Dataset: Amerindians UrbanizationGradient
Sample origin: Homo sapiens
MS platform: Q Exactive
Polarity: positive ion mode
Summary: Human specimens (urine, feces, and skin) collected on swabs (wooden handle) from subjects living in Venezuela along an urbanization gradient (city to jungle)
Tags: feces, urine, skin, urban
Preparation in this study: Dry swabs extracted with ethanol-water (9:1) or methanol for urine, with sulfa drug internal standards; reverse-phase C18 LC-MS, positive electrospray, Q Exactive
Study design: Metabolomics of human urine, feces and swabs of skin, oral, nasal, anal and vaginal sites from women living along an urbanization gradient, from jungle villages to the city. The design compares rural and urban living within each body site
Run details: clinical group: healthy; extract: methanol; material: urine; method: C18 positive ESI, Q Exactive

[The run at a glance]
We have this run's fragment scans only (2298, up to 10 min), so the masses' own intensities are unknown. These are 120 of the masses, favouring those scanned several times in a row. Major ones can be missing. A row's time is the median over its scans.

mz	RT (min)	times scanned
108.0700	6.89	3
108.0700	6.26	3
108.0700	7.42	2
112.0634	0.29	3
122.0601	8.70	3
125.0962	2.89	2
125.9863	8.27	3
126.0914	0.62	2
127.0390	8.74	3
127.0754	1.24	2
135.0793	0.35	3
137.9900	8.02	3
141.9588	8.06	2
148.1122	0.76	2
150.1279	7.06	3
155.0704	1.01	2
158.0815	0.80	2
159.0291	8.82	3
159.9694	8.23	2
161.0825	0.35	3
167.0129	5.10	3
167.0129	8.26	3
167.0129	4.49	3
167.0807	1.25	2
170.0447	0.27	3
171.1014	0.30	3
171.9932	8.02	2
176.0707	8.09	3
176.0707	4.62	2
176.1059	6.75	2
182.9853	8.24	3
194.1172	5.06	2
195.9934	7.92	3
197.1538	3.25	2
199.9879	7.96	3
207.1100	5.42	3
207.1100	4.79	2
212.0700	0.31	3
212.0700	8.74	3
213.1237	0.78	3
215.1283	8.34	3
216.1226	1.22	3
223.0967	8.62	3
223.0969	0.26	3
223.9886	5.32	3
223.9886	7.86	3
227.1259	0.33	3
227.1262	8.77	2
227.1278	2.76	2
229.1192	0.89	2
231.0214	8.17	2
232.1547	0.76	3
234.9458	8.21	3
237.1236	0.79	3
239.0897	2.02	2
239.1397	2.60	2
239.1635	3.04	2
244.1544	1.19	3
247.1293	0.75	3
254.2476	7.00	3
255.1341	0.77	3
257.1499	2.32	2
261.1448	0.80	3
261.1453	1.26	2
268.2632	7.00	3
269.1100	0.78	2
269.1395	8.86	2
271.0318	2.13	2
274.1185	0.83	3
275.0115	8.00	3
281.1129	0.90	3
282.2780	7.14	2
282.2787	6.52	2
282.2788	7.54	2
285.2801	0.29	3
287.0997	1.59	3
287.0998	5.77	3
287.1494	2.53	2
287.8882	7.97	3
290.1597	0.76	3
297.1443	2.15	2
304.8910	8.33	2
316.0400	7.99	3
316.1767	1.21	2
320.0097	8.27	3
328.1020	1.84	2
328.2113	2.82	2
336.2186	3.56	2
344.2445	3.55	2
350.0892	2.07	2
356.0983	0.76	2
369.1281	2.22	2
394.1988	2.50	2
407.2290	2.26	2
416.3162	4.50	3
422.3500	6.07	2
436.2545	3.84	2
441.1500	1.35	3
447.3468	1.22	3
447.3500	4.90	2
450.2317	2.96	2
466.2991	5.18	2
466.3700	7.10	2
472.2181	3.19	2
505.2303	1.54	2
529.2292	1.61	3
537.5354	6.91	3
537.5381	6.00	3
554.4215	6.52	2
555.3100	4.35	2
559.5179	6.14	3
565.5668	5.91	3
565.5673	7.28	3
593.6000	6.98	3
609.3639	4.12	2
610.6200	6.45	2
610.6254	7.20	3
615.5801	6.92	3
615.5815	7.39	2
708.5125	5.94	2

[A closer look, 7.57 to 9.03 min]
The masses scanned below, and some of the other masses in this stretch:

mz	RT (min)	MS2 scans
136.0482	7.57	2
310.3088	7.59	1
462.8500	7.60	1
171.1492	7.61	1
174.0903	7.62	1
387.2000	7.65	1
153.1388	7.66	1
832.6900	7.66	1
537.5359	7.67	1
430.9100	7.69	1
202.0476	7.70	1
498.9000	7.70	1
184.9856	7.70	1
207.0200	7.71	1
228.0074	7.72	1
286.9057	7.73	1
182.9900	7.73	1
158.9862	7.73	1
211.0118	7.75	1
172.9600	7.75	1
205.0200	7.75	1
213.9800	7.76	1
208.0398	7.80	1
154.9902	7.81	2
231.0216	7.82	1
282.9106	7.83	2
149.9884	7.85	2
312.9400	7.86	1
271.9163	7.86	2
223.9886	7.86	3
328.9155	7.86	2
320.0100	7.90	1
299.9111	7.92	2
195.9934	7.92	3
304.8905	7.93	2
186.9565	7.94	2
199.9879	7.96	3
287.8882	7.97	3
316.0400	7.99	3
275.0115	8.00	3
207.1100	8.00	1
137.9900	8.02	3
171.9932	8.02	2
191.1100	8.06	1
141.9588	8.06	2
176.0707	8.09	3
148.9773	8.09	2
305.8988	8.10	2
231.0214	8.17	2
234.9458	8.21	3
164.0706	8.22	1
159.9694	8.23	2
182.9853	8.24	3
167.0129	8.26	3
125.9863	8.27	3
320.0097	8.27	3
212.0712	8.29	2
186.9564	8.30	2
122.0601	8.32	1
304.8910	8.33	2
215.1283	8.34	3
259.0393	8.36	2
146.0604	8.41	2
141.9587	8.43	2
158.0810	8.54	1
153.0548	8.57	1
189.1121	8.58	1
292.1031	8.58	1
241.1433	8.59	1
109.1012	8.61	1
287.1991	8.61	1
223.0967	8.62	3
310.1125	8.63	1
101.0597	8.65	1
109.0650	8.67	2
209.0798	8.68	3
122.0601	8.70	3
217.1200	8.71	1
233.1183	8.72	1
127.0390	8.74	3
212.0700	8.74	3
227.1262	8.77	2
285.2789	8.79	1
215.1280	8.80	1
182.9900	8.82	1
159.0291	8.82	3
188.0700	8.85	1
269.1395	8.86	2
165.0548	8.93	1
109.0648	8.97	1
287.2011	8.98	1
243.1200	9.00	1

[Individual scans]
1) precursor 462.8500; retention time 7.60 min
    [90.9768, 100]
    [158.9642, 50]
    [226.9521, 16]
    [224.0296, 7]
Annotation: Likely salt cluster ion: C4H8O10Cl2Na6K+.

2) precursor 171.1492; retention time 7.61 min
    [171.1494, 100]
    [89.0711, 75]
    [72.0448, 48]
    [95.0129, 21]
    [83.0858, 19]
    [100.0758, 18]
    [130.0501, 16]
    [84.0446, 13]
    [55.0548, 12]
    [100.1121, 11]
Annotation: Fragment formulas: 89.0711 C3H9N2O+, 83.0858 C6H11+, 72.0448 C3H6NO+. [M+H]+ of C9H18N2O; a weak lead is 3-Cyclohexyl-1,1-dimethylurea, CN(C)C(=O)NC1CCCCC1 or something close to it.
Candidates for C9H18N2O [M+H]+, with the chance of each: 3-Cyclohexyl-1,1-dimethylurea, CN(C)C(=O)NC1CCCCC1: 0.45 | not listed: 0.55

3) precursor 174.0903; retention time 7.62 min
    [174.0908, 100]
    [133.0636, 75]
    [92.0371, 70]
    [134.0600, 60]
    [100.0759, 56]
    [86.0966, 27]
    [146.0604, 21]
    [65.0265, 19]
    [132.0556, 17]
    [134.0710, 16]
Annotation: Best ion formula, uncertain: C11H12NO+. The call may need more than this one scan.

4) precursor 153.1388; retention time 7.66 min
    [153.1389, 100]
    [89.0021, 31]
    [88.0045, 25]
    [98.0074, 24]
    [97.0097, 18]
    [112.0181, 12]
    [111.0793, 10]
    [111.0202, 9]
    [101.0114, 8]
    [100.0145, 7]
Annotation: The ion is C9H17N2+. This scan alone may not settle the call. Some main peaks are unassigned, so the spectrum may be mixed.

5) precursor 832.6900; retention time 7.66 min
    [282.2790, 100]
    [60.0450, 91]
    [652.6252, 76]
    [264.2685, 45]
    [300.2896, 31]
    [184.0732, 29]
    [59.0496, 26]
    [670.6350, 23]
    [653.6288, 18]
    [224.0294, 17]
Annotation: Neutral losses: C6H10O5 to 670.6350, C6H12O6 to 652.6252. Assigned product ions: 652.6252 C41H82NO4+, 282.2790 C18H36NO+, 60.0450 C2H6NO+. Likely the lipid HexCer 41:0;O4 (C47H93NO10, [M+H]+).

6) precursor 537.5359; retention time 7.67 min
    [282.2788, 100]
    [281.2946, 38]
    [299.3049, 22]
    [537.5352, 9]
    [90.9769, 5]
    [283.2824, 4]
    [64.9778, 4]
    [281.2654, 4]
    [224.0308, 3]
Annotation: Assigned product ions: 299.3049 C18H39N2O+, 282.2788 C18H36NO+, 281.2946 C18H37N2+. [M+H]+ of C34H68N2O2; a weak lead is N-[2-(hexadecanoylamino)ethyl]hexadecanamide, CCCCCCCCCCCCCCCC(=O)NCCNC(=O)CCCCCCCCCCCCCCC or something close to it. Likely class: Fatty Acyls.

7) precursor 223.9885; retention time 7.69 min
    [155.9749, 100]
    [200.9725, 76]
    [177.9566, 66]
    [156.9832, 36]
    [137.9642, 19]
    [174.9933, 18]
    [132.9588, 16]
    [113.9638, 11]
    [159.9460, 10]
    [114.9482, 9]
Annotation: Reads as inorganic or metal-containing ion.

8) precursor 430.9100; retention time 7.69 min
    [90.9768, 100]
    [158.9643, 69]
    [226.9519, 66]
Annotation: Reads as salt cluster ion.

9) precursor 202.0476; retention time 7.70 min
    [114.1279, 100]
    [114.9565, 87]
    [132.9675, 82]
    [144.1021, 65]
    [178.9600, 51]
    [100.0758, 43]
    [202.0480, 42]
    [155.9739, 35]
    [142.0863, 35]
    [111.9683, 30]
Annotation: The ion is C9H9NNaO3+. Another ion of the same compound would help confirm this. Some main peaks are unassigned, so the spectrum may be mixed.

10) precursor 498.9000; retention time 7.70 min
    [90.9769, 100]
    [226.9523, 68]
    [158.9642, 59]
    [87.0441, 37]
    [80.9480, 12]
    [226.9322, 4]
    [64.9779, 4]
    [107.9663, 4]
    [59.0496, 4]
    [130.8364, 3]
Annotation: Reads as salt cluster ion.

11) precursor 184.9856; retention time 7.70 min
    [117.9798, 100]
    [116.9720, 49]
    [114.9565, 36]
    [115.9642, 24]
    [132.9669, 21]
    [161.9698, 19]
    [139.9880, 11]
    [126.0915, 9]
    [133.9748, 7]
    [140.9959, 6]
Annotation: Reads as inorganic or metal-containing ion.

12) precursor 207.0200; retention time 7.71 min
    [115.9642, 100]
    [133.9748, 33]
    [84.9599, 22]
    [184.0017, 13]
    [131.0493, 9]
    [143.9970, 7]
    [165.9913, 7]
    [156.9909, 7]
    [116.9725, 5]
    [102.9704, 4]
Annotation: Reads as inorganic or metal-containing ion.

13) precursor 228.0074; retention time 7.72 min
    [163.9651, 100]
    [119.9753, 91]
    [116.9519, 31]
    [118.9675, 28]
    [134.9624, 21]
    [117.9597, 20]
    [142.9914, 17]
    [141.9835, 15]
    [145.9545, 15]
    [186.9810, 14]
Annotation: Reads as inorganic or metal-containing ion.

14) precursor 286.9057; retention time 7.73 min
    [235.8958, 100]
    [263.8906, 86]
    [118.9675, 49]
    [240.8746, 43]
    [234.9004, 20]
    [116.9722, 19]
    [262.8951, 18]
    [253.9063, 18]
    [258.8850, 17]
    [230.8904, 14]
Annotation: Reads as inorganic or metal-containing ion.

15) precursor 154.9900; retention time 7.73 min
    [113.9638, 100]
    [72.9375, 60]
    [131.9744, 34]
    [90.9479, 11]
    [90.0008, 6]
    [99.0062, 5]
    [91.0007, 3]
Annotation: Reads as inorganic or metal-containing ion.

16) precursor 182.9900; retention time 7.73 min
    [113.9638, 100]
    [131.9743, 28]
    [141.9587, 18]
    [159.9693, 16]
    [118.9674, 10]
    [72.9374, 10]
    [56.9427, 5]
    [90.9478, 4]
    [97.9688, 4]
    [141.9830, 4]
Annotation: Reads as inorganic or metal-containing ion.

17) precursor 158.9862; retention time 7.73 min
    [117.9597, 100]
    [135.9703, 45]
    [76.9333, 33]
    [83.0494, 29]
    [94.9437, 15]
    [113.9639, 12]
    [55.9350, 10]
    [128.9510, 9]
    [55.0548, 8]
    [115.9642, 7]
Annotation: Reads as inorganic or metal-containing ion.

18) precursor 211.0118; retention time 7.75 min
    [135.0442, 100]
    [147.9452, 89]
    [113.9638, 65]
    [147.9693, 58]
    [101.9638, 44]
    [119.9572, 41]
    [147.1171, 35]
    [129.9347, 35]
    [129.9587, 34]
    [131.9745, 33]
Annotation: Reads as inorganic or metal-containing ion.

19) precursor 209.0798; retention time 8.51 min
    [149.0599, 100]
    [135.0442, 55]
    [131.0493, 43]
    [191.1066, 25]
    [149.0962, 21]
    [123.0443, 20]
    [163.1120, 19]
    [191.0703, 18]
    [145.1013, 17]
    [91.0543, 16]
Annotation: The ion is C11H13O4+.

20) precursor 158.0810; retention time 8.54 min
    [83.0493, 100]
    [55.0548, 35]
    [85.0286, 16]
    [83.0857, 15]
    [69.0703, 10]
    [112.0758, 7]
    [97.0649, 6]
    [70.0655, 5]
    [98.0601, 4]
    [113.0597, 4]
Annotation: The ion is C7H12NO3+.

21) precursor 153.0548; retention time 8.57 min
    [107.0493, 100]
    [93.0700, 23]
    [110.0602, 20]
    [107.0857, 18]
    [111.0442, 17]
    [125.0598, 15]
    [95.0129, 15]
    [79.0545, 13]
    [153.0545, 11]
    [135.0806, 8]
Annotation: Fragment formulas: 111.0442 C6H7O2+, 107.0493 C7H7O+. The ion is C8H9O3+.

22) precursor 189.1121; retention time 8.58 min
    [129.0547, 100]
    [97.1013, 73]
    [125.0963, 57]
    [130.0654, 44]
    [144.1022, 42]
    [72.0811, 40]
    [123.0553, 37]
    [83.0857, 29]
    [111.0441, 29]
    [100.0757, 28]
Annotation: Ion C9H17O4+, likely [M+H]+ of C9H16O4; structure open.

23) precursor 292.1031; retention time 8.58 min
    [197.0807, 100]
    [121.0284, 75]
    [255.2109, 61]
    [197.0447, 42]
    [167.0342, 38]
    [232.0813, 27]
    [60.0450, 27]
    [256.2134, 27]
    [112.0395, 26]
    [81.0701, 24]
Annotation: Fragment formulas: 197.0807 C10H13O4+, 121.0284 C7H5O2+. The ion is C11H18NO8+.

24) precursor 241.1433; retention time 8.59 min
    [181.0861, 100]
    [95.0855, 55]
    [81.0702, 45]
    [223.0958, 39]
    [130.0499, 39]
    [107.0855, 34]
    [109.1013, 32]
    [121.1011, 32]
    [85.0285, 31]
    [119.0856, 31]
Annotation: Ion C13H21O4+, likely [M+H]+ of C13H20O4; structure open.

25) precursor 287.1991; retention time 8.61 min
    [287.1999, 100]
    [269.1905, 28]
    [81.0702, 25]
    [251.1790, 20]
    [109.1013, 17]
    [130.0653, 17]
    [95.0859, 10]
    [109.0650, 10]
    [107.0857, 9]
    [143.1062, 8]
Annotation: Neutral losses: 2 H2O to 251.1790. Small ions: 109.1013 C8H13+, 109.0650 C7H9O+, 107.0857 C8H11+, 95.0859 C7H11+, 81.0702 C6H9+.

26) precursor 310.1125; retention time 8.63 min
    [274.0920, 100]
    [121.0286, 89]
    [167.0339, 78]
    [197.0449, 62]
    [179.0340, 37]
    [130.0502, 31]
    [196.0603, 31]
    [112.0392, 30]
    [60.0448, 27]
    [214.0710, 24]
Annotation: [M+H]+ of N-acetylneuraminate (C11H19NO9); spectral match. CC(O)=NC1C(O)CC(O)(C(=O)O)OC1C(O)C(O)CO The isomer Aceneuramic acid (CC(=O)NC(C(O)CC(=O)C(=O)O)C(O)C(O)C(O)CO) fits about as well.

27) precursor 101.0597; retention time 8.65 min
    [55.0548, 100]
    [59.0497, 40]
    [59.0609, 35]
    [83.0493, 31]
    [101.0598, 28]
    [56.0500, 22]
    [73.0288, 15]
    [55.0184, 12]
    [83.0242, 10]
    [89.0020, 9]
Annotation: Fragments: 83.0493 C5H7O+, 59.0497 C3H7O+, 55.0548 C4H7+. Ion C5H9O2+, likely [M+H]+ of C5H8O2; structure open.
Candidates for C5H8O2 [M+H]+, with the chance of each: 5-valerolactone, O=C1CCCCO1: 0.25 | pent-2-enoic acid, CCC=CC(=O)O: 0.11 | 4-ethyloxetan-2-one, CCC1CC(=O)O1: 0.03 | Cyclobutanecarboxylic acid, O=C(O)C1CCC1: 0.03 | not listed: 0.58

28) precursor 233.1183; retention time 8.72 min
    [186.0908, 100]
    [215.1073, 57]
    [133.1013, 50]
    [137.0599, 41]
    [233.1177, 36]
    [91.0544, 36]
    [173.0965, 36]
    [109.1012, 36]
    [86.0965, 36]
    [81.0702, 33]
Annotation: Neutral losses: H2O to 215.1073, C2H4O2 to 173.0965. Small ions: 133.1013 C10H13+, 109.1012 C8H13+, 91.0544 C7H7+, 86.0965 C5H12N+, 81.0702 C6H9+. Commonly read as 91.0544 (benzyl or tropylium), 86.0965 (leucine or isoleucine immonium), though other structures fit.

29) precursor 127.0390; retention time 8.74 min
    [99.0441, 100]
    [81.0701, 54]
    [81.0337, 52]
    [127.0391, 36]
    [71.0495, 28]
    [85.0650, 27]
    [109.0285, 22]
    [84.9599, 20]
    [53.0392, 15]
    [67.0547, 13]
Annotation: Fragment formulas: 109.0285 C6H5O2+, 99.0441 C5H7O2+, 81.0337 C5H5O+, 71.0495 C4H7O+. The ion is C6H7O3+.

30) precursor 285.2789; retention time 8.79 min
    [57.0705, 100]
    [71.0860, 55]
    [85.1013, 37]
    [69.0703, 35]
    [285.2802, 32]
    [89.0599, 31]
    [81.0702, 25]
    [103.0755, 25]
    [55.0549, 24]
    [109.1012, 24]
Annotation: The ion is C18H37O2+.

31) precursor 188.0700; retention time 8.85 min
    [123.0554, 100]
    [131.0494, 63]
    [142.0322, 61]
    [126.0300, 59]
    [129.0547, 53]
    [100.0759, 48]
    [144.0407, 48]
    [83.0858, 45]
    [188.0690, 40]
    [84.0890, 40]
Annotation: Best ion formula, uncertain: C11H10NO2+. The call may need more than this one scan. Some main peaks are unassigned, so the spectrum may be mixed.

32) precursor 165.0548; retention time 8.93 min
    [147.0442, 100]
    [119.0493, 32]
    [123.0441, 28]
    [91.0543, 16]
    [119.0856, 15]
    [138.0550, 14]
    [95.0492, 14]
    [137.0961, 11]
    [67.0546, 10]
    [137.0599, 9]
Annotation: The ion is C9H9O3+.

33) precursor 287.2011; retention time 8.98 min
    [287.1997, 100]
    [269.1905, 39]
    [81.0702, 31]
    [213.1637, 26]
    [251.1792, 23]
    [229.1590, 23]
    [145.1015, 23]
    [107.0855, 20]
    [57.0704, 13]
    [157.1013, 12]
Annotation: Best ion formula, uncertain: C19H27O2+.

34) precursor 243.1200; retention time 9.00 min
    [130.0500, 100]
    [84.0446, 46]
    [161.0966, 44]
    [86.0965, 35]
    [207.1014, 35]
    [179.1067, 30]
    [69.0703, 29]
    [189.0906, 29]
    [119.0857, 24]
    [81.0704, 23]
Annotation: Small ions: 119.0857 C9H11+, 86.0965 C5H12N+, 84.0446 C4H6NO+, 81.0704 C6H9+, 69.0703 C5H9+. Commonly read as 86.0965 (leucine or isoleucine immonium), 84.0446 (glutamate or glutamine fragment), though other structures fit.

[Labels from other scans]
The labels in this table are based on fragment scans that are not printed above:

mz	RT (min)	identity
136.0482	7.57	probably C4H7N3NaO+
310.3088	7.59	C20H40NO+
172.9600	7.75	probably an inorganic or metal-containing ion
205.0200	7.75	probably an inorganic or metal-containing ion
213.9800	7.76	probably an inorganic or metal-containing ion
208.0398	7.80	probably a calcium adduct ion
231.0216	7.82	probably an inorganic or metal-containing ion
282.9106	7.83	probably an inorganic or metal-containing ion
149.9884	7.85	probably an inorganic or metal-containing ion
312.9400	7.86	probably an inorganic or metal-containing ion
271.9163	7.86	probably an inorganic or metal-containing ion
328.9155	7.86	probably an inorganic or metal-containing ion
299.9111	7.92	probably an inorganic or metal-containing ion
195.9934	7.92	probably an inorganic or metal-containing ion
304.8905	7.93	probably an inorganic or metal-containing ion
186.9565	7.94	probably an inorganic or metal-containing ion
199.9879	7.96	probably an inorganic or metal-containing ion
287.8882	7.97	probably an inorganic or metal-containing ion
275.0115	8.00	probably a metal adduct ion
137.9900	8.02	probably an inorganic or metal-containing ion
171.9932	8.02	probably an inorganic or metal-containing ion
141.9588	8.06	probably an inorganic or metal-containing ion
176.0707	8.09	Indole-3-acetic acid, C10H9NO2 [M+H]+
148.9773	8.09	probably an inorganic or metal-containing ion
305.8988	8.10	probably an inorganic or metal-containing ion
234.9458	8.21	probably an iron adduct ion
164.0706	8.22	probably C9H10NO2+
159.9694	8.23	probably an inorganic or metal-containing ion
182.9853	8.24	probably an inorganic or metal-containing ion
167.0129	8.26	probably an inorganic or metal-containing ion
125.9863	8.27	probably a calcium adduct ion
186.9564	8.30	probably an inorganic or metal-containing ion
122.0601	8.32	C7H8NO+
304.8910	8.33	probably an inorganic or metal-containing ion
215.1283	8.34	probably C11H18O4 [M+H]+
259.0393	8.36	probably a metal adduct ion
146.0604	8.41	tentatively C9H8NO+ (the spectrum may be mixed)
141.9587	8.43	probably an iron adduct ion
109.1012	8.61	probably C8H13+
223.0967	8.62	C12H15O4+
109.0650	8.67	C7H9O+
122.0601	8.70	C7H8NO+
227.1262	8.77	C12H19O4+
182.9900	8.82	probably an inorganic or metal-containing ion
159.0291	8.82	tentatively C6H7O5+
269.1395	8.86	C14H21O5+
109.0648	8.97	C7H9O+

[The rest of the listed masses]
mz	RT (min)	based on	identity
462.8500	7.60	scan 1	probably a salt cluster ion
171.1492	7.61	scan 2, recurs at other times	tentatively 3-Cyclohexyl-1,1-dimethylurea or an isomer, C9H18N2O [M+H]+ (perhaps background, or a peak's tail)
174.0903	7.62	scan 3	tentatively C11H12NO+
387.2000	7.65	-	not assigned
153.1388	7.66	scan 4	probably C9H17N2+ (the spectrum may be mixed)
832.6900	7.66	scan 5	likely HexCer 41:0;O4, C47H93NO10 [M+H]+
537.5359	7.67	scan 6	tentatively N-[2-(hexadecanoylamino)ethyl]hexadecanamide or an isomer, C34H68N2O2 [M+H]+, usually a lab contaminant
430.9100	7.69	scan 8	probably a salt cluster ion
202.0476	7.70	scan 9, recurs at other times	probably C9H9NNaO3+ (the spectrum may be mixed) (perhaps background, or a peak's tail)
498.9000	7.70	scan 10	probably a salt cluster ion
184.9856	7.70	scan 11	probably an inorganic or metal-containing ion
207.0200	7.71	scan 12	probably an inorganic or metal-containing ion
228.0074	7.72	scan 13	probably an inorganic or metal-containing ion
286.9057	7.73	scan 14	probably an inorganic or metal-containing ion
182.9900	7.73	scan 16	probably an inorganic or metal-containing ion
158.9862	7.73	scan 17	probably an inorganic or metal-containing ion
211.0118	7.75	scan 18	probably an inorganic or metal-containing ion
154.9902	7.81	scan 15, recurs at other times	probably an inorganic or metal-containing ion (perhaps background, or a peak's tail)
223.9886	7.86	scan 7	probably an inorganic or metal-containing ion
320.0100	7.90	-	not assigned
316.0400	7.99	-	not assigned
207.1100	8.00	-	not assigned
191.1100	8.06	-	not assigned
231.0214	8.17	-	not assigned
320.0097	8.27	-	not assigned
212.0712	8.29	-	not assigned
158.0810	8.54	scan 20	C7H12NO3+
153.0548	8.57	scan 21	C8H9O3+
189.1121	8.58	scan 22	probably C9H16O4 [M+H]+
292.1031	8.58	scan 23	C11H18NO8+
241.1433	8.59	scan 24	probably C13H20O4 [M+H]+
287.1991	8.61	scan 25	not assigned
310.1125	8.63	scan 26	putatively N-acetylneuraminate or an isomer, C11H19NO9 [M+H]+
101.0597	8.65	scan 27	probably C5H8O2 [M+H]+
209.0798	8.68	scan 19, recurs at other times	C11H13O4+ (perhaps background, or a peak's tail)
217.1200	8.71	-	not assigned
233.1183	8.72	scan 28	not assigned
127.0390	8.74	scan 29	C6H7O3+
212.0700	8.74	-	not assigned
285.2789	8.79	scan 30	C18H37O2+
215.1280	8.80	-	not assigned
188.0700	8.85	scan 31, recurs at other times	tentatively C11H10NO2+ (the spectrum may be mixed) (perhaps background, or a peak's tail)
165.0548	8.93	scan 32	C9H9O3+
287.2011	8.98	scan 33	tentatively C19H27O2+
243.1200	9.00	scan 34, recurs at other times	not assigned (perhaps background, or a peak's tail)